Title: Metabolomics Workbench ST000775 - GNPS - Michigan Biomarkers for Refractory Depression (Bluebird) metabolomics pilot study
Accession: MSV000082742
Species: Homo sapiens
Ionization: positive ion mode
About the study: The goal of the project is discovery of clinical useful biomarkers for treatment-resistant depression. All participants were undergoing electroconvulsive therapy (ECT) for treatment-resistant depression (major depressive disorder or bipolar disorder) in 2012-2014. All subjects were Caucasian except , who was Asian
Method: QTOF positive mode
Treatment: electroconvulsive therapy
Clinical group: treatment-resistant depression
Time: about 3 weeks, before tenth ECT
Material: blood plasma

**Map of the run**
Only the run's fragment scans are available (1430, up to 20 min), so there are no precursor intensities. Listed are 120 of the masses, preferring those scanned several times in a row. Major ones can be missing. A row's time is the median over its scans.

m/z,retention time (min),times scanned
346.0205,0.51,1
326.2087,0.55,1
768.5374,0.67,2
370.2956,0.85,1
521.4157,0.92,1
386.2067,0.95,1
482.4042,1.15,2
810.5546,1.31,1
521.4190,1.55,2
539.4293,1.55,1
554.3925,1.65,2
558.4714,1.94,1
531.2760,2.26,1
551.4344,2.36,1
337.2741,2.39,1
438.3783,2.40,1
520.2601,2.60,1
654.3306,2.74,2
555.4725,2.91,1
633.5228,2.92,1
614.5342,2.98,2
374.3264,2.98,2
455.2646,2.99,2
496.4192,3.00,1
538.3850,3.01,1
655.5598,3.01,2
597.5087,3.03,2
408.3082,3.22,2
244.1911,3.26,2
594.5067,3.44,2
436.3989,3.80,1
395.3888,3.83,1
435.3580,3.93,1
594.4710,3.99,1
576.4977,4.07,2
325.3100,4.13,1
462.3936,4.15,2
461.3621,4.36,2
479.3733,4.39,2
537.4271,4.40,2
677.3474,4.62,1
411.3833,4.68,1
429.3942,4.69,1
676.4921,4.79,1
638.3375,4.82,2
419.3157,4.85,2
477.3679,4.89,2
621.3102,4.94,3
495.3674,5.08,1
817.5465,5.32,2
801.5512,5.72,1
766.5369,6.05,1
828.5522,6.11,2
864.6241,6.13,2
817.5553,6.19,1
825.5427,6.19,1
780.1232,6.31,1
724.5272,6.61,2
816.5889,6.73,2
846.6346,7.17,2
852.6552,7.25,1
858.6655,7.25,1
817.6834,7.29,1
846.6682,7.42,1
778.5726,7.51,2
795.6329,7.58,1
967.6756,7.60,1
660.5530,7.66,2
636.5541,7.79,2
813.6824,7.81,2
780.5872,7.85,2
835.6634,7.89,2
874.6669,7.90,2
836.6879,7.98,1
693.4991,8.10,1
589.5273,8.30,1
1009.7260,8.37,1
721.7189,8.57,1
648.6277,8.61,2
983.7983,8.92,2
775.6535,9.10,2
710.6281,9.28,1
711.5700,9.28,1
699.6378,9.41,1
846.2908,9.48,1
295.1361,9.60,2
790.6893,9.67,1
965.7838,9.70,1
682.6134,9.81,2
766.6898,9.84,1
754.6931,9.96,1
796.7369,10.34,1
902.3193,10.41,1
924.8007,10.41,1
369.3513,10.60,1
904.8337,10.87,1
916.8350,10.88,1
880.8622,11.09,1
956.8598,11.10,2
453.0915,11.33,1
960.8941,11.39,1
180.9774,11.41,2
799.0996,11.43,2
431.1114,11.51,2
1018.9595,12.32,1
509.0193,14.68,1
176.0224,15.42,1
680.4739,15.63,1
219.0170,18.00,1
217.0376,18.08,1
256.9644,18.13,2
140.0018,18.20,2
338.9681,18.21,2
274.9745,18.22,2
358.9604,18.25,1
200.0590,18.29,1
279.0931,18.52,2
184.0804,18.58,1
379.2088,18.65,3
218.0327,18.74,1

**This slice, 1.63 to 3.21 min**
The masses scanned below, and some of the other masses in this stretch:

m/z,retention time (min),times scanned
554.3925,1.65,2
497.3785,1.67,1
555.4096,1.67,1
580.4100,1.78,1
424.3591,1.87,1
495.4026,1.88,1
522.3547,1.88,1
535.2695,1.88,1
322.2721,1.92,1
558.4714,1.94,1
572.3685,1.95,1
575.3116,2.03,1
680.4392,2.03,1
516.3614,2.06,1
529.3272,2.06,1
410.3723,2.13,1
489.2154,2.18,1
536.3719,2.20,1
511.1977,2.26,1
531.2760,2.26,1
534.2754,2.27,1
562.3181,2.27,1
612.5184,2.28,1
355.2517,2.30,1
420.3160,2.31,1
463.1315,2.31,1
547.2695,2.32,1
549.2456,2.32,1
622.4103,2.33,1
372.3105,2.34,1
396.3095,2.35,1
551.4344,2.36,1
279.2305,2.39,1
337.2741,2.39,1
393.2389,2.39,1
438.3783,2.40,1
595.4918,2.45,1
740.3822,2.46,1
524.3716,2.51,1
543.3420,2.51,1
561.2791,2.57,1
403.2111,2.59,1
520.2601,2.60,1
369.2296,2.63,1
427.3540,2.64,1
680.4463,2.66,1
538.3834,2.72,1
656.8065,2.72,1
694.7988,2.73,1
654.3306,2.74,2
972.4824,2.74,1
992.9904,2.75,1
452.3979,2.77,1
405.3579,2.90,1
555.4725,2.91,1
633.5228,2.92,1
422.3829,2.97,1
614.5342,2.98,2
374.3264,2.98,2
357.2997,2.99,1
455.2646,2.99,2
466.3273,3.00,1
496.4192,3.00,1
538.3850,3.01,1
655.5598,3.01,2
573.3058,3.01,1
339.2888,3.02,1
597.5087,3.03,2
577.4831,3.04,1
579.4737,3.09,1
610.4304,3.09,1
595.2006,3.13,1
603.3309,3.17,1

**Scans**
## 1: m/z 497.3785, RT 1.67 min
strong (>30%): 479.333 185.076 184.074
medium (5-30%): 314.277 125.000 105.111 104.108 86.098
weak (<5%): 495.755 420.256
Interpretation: Fragments with one fitting formula: 104.108 C5H14NO+, 86.098 C5H12N+.

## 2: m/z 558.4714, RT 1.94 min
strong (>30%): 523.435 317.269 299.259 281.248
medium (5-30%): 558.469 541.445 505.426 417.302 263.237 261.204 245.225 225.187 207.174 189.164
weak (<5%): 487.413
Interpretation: Tentative composition C32H64NO6+. Estimated probability 0.89.
Assigned peaks:
- 558.469 C32H64NO6+ (precursor)
- 541.445 C32H61O6+ (loss of NH3)
- 523.435 C32H59O5+ (loss of H2O + NH3)
- 505.426 C32H57O4+ (loss of 2 H2O + NH3)
- 487.413 C32H55O3+
- 317.269 C18H37O4+
- 299.259 C18H35O3+
- 281.248 C18H33O2+
- 263.237 C18H31O+
- 225.187 C14H25O2+
- 207.174 C14H23O+
- 189.164 C14H21+

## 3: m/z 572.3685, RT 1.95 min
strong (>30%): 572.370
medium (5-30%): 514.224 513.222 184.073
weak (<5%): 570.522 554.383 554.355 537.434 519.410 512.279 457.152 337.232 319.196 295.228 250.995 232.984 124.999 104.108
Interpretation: LPC 22:4, C30H54NO7P, [M+H]+; lysophosphatidylcholine by its class-specific fragments.
Assigned peaks:
- 572.370 C30H55NO7P+ (precursor)
- 295.228 C18H31O3+
- 232.984 C7H6O7P+
- 184.073 C5H15NO4P+
- 104.108 C5H14NO+

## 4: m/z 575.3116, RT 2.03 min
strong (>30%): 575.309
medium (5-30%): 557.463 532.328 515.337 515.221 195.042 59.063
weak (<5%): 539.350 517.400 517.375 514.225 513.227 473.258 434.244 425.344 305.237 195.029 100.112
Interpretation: Fragments with one fitting formula: 100.112 C6H14N+.

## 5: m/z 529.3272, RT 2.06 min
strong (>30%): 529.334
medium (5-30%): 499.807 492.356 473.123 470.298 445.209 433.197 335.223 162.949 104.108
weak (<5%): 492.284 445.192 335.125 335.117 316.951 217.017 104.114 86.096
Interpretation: Fragments with one fitting formula: 104.108 C5H14NO+, 86.096 C5H12N+.

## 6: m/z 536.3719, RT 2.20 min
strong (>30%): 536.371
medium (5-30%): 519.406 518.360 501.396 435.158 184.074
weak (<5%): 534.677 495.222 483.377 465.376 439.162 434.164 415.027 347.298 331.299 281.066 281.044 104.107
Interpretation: [M+H]+ of LPC 19:1, C27H54NO7P (rule-based lipid annotation).
Assigned peaks:
- 536.371 C27H55NO7P+ (precursor)
- 518.360 C27H53NO6P+ (loss of H2O)
- 184.074 C5H15NO4P+
- 104.107 C5H14NO+

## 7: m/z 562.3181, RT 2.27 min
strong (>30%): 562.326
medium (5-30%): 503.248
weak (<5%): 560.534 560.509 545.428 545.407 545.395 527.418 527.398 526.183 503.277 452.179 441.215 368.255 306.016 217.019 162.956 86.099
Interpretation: Precursor loses C3H9N to 503.248.

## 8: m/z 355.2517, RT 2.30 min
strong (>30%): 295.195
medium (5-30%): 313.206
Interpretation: Precursor loses C3H6 to 313.206. Formula candidates: C18H35N4OS+ 0.09.

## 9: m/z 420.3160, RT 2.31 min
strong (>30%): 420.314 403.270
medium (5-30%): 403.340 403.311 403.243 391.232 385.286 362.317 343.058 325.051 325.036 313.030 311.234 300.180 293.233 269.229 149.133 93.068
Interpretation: Fragments with one fitting formula: 149.133 C11H17+.

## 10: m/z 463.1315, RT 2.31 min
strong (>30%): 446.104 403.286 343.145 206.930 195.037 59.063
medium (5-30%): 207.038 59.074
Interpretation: Likely siloxane background ion. A better scan would help confirm this. Estimated probability 0.81.

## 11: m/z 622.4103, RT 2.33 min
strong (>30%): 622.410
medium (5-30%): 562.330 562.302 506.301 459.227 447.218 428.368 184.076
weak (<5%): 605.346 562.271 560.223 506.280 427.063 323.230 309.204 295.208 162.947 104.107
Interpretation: Fragments with one fitting formula: 104.107 C5H14NO+.

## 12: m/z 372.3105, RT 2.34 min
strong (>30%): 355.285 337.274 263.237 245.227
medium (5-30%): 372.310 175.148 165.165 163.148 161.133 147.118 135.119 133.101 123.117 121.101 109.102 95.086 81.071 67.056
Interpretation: Lipid MG 18:2 (C21H38O4, [M+NH4]+); chains and positions are not fixed. Estimated probability 0.96.
Assigned peaks:
- 372.310 C21H42NO4+ (precursor)
- 355.285 C21H39O4+ (loss of NH3)
- 337.274 C21H37O3+ (loss of H2O + NH3)
- 263.237 C18H31O+
- 245.227 C18H29+
- 175.148 C13H19+
- 165.165 C12H21+
- 163.148 C12H19+
- 161.133 C12H17+
- 147.118 C11H15+
- 133.101 C10H13+
- 123.117 C9H15+
- 121.101 C9H13+
- 109.102 C8H13+
- 95.086 C7H11+
- 67.056 C5H7+

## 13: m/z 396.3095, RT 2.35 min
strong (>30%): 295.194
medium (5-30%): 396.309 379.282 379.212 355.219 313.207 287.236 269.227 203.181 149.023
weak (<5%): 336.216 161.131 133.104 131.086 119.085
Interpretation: Tentative composition C23H42NO4+. Much of the strong signal is not assigned to this ion.

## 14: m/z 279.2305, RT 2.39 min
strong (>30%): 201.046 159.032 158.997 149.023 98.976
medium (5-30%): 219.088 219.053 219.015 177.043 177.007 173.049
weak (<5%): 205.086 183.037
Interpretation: Tentative composition C16H32NaO2+. This ion alone may not settle the call. Much of the strong signal is not assigned to this ion.

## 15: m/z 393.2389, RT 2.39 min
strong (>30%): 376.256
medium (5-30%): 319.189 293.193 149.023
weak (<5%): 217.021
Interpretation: Comes out with scan 12, and together they fit one molecule, C21H38O4, as [M+NH4]+ there and [M+K]+ here. That would make the ion C21H38KO4+.

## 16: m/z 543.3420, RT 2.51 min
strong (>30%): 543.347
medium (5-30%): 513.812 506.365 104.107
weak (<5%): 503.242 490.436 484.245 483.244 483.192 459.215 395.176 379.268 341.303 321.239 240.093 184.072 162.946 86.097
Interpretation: Fragments with one fitting formula: 104.107 C5H14NO+, 86.097 C5H12N+.

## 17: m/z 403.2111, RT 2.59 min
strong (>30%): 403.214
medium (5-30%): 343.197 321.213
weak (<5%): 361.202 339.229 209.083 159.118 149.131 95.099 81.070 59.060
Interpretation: Precursor loses C2H2O to 361.202. Fragments with one fitting formula: 159.118 C12H15+, 59.060 C2H7N2+.

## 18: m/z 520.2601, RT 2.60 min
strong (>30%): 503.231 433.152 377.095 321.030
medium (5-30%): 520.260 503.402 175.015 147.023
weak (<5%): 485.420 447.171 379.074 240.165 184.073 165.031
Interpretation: Not annotated.

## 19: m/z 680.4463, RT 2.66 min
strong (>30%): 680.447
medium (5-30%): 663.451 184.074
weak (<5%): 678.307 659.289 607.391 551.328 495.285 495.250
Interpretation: Ion formula C34H67NO10P+; adduct and structure open. Estimated probability 0.94. Likely class: Glycerophospholipids.
Assigned peaks:
- 680.447 C34H67NO10P+ (precursor)
- 184.074 C5H15NO4P+

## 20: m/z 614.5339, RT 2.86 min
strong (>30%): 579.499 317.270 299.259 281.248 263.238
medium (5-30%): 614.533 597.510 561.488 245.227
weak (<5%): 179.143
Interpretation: Ion C36H72NO6+, likely [M+NH4]+ of C36H68O6; structure open. Estimated probability 0.91.
Assigned peaks:
- 614.533 C36H72NO6+ (precursor)
- 597.510 C36H69O6+ (loss of NH3)
- 579.499 C36H67O5+ (loss of H2O + NH3)
- 561.488 C36H65O4+ (loss of 2 H2O + NH3)
- 317.270 C18H37O4+
- 299.259 C18H35O3+
- 281.248 C18H33O2+
- 263.238 C18H31O+
- 245.227 C18H29+

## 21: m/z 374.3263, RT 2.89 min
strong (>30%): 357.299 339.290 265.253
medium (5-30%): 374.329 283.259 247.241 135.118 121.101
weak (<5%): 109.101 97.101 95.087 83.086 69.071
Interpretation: Lipid MG 18:1 (C21H40O4, [M+NH4]+); chains and positions are not fixed. Estimated probability 0.90.
Assigned peaks:
- 374.329 C21H44NO4+ (precursor)
- 357.299 C21H41O4+ (loss of NH3)
- 339.290 C21H39O3+ (loss of H2O + NH3)
- 265.253 C18H33O+
- 135.118 C10H15+
- 121.101 C9H13+
- 109.101 C8H13+
- 83.086 C6H11+

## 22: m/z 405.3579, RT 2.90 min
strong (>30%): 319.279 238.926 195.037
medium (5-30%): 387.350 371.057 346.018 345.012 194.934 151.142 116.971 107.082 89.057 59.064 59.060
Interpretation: Precursor loses H2O to 387.350. Fragments with one fitting formula: 59.060 C2H7N2+.

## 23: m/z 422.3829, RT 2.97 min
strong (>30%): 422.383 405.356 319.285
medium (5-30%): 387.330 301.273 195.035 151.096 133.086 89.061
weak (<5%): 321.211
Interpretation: Ion C23H52NO5+, likely [M+NH4]+ of C23H48O5; structure open. Estimated probability 0.97. Likely class: Organooxygen compounds.
Assigned peaks:
- 422.383 C23H52NO5+ (precursor)
- 405.356 C23H49O5+ (loss of NH3)
- 319.285 C18H39O4+ (loss of C5H13NO)
- 151.096 C6H15O4+

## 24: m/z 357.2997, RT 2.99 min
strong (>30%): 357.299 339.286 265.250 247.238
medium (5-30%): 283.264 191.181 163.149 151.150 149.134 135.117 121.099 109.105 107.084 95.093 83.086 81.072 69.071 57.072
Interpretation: Appears at about the same time as scan 21, and the two masses fit one molecule, C21H40O4, as [M+NH4]+ there and [M+H]+ here. That would make the ion C21H41O4+.

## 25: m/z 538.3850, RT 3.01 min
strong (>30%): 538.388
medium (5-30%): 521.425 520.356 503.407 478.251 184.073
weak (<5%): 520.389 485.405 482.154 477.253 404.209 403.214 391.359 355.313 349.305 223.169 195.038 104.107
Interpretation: Lipid: LPC 19:0 (C27H56NO7P, [M+H]+).
Assigned peaks:
- 538.388 C27H57NO7P+ (precursor)
- 391.359 C26H47O2+
- 223.169 C14H23O2+
- 184.073 C5H15NO4P+
- 104.107 C5H14NO+

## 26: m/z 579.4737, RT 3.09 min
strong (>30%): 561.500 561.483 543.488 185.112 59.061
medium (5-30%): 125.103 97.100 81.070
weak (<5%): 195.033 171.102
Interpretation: Fragments with one fitting formula: 81.070 C6H9+, 59.061 C2H7N2+.

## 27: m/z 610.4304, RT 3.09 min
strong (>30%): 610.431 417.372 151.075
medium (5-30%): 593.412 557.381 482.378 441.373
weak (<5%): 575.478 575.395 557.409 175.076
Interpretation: Ion C34H60NO8+, likely [M+NH4]+ of C34H56O8; structure open. Estimated probability 0.99. Likely class: Prenol lipids.
Assigned peaks:
- 610.431 C34H60NO8+ (precursor)
- 575.395 C34H55O7+ (loss of H2O + NH3)
- 557.409 C31H57O8+ (loss of C3H3N)
- 482.378 C32H50O3+•
- 441.373 C30H49O2+ (loss of C4H11NO6)
- 417.372 C28H49O2+ (loss of C6H11NO6)
- 151.075 C9H11O2+
Structure candidates for C34H56O8 [M+NH4]+, most likely first:
- Cc1c(OC2OC(C(=O)O)C(O)C(O)C2O)cc2c(c1C)OC(C)(CCCC(C)CCCC(C)CCCC(C)C)CC2 (in silico), p=0.19
- something else, p=0.81

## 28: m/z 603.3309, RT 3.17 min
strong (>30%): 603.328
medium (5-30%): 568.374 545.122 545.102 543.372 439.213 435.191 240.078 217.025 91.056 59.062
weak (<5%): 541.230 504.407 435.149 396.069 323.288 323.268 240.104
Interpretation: Fragments with one fitting formula: 91.056 C7H7+, 59.062 C2H7N2+.

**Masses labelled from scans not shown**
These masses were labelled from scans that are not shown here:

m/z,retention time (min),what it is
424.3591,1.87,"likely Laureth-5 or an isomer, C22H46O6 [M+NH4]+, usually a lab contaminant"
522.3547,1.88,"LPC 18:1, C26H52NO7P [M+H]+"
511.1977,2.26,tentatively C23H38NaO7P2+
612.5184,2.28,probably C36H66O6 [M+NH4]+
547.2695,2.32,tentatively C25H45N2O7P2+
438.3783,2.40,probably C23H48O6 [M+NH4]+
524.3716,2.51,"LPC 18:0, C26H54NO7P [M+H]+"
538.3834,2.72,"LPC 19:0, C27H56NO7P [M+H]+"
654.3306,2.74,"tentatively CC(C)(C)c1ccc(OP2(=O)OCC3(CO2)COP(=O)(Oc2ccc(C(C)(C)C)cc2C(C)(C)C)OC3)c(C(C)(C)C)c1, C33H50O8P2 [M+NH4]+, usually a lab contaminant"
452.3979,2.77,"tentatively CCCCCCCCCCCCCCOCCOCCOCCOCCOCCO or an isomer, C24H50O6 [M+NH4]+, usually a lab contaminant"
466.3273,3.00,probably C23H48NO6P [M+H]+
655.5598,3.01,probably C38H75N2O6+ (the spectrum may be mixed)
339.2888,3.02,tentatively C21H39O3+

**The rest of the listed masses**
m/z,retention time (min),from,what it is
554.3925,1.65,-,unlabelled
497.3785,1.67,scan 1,unlabelled
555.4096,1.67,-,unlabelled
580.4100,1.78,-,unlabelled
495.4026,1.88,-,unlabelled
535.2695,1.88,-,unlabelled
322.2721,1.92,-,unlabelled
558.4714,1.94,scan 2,tentatively C32H64NO6+
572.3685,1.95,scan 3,"LPC 22:4, C30H54NO7P [M+H]+"
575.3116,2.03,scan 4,unlabelled
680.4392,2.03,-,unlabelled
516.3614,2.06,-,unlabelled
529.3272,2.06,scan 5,unlabelled
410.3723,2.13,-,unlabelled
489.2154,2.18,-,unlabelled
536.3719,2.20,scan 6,"LPC 19:1, C27H54NO7P [M+H]+"
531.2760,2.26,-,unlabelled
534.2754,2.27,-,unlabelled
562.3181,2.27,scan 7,unlabelled
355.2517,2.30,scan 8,unlabelled
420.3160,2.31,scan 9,unlabelled
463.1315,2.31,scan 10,probably a siloxane background ion
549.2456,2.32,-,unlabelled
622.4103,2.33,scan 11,unlabelled
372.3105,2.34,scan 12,"MG 18:2, C21H38O4 [M+NH4]+"
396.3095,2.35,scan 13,tentatively C23H42NO4+ (the spectrum may be mixed)
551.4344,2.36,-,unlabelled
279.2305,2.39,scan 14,tentatively C16H32NaO2+ (the spectrum may be mixed)
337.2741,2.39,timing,probably [M+H-H2O]+ of the molecule that gives 372.3105 (MG 18:2)
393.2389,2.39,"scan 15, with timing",probably [M+K]+ of the molecule that gives 372.3105 (MG 18:2)
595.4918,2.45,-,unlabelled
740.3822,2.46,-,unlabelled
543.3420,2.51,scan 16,unlabelled
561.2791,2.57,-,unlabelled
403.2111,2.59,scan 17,unlabelled
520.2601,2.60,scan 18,unlabelled
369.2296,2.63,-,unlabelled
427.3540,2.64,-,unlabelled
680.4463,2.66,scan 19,C34H67NO10P+
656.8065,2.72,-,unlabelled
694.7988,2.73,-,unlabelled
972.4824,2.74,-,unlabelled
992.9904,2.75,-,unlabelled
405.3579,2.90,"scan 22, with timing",probably [M+H]+ of the molecule that gives 422.3829 (C23H48O5)
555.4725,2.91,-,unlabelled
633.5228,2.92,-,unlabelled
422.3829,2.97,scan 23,probably C23H48O5 [M+NH4]+
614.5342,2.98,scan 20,probably C36H68O6 [M+NH4]+
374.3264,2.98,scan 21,"MG 18:1, C21H40O4 [M+NH4]+"
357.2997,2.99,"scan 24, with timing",probably [M+H]+ of the molecule that gives 374.3264 (MG 18:1)
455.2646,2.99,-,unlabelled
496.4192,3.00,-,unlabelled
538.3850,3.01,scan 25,"LPC 19:0, C27H56NO7P [M+H]+"
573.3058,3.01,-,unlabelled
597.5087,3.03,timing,probably [M+H]+ of the molecule that gives 614.5342 (C36H68O6)
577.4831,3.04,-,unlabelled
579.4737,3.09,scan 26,unlabelled
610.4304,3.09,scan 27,probably C34H56O8 [M+NH4]+
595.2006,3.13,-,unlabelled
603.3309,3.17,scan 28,unlabelled

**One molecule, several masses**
- At 2.34 min, 3 masses probably come from one molecule, MG 18:2 (C21H38O4): 372.3105 [M+NH4]+, 393.2389 [M+K]+ and 337.2741 [M+H-H2O]+.
- At 2.97 min, 2 masses probably come from one molecule, C23H48O5: 422.3829 [M+NH4]+ and 405.3579 [M+H]+.
- At 2.98 min, 2 masses probably come from one molecule, C36H68O6: 614.5342 [M+NH4]+ and 597.5087 [M+H]+.
- At 2.98 min, 2 masses probably come from one molecule, MG 18:1 (C21H40O4): 374.3264 [M+NH4]+ and 357.2997 [M+H]+.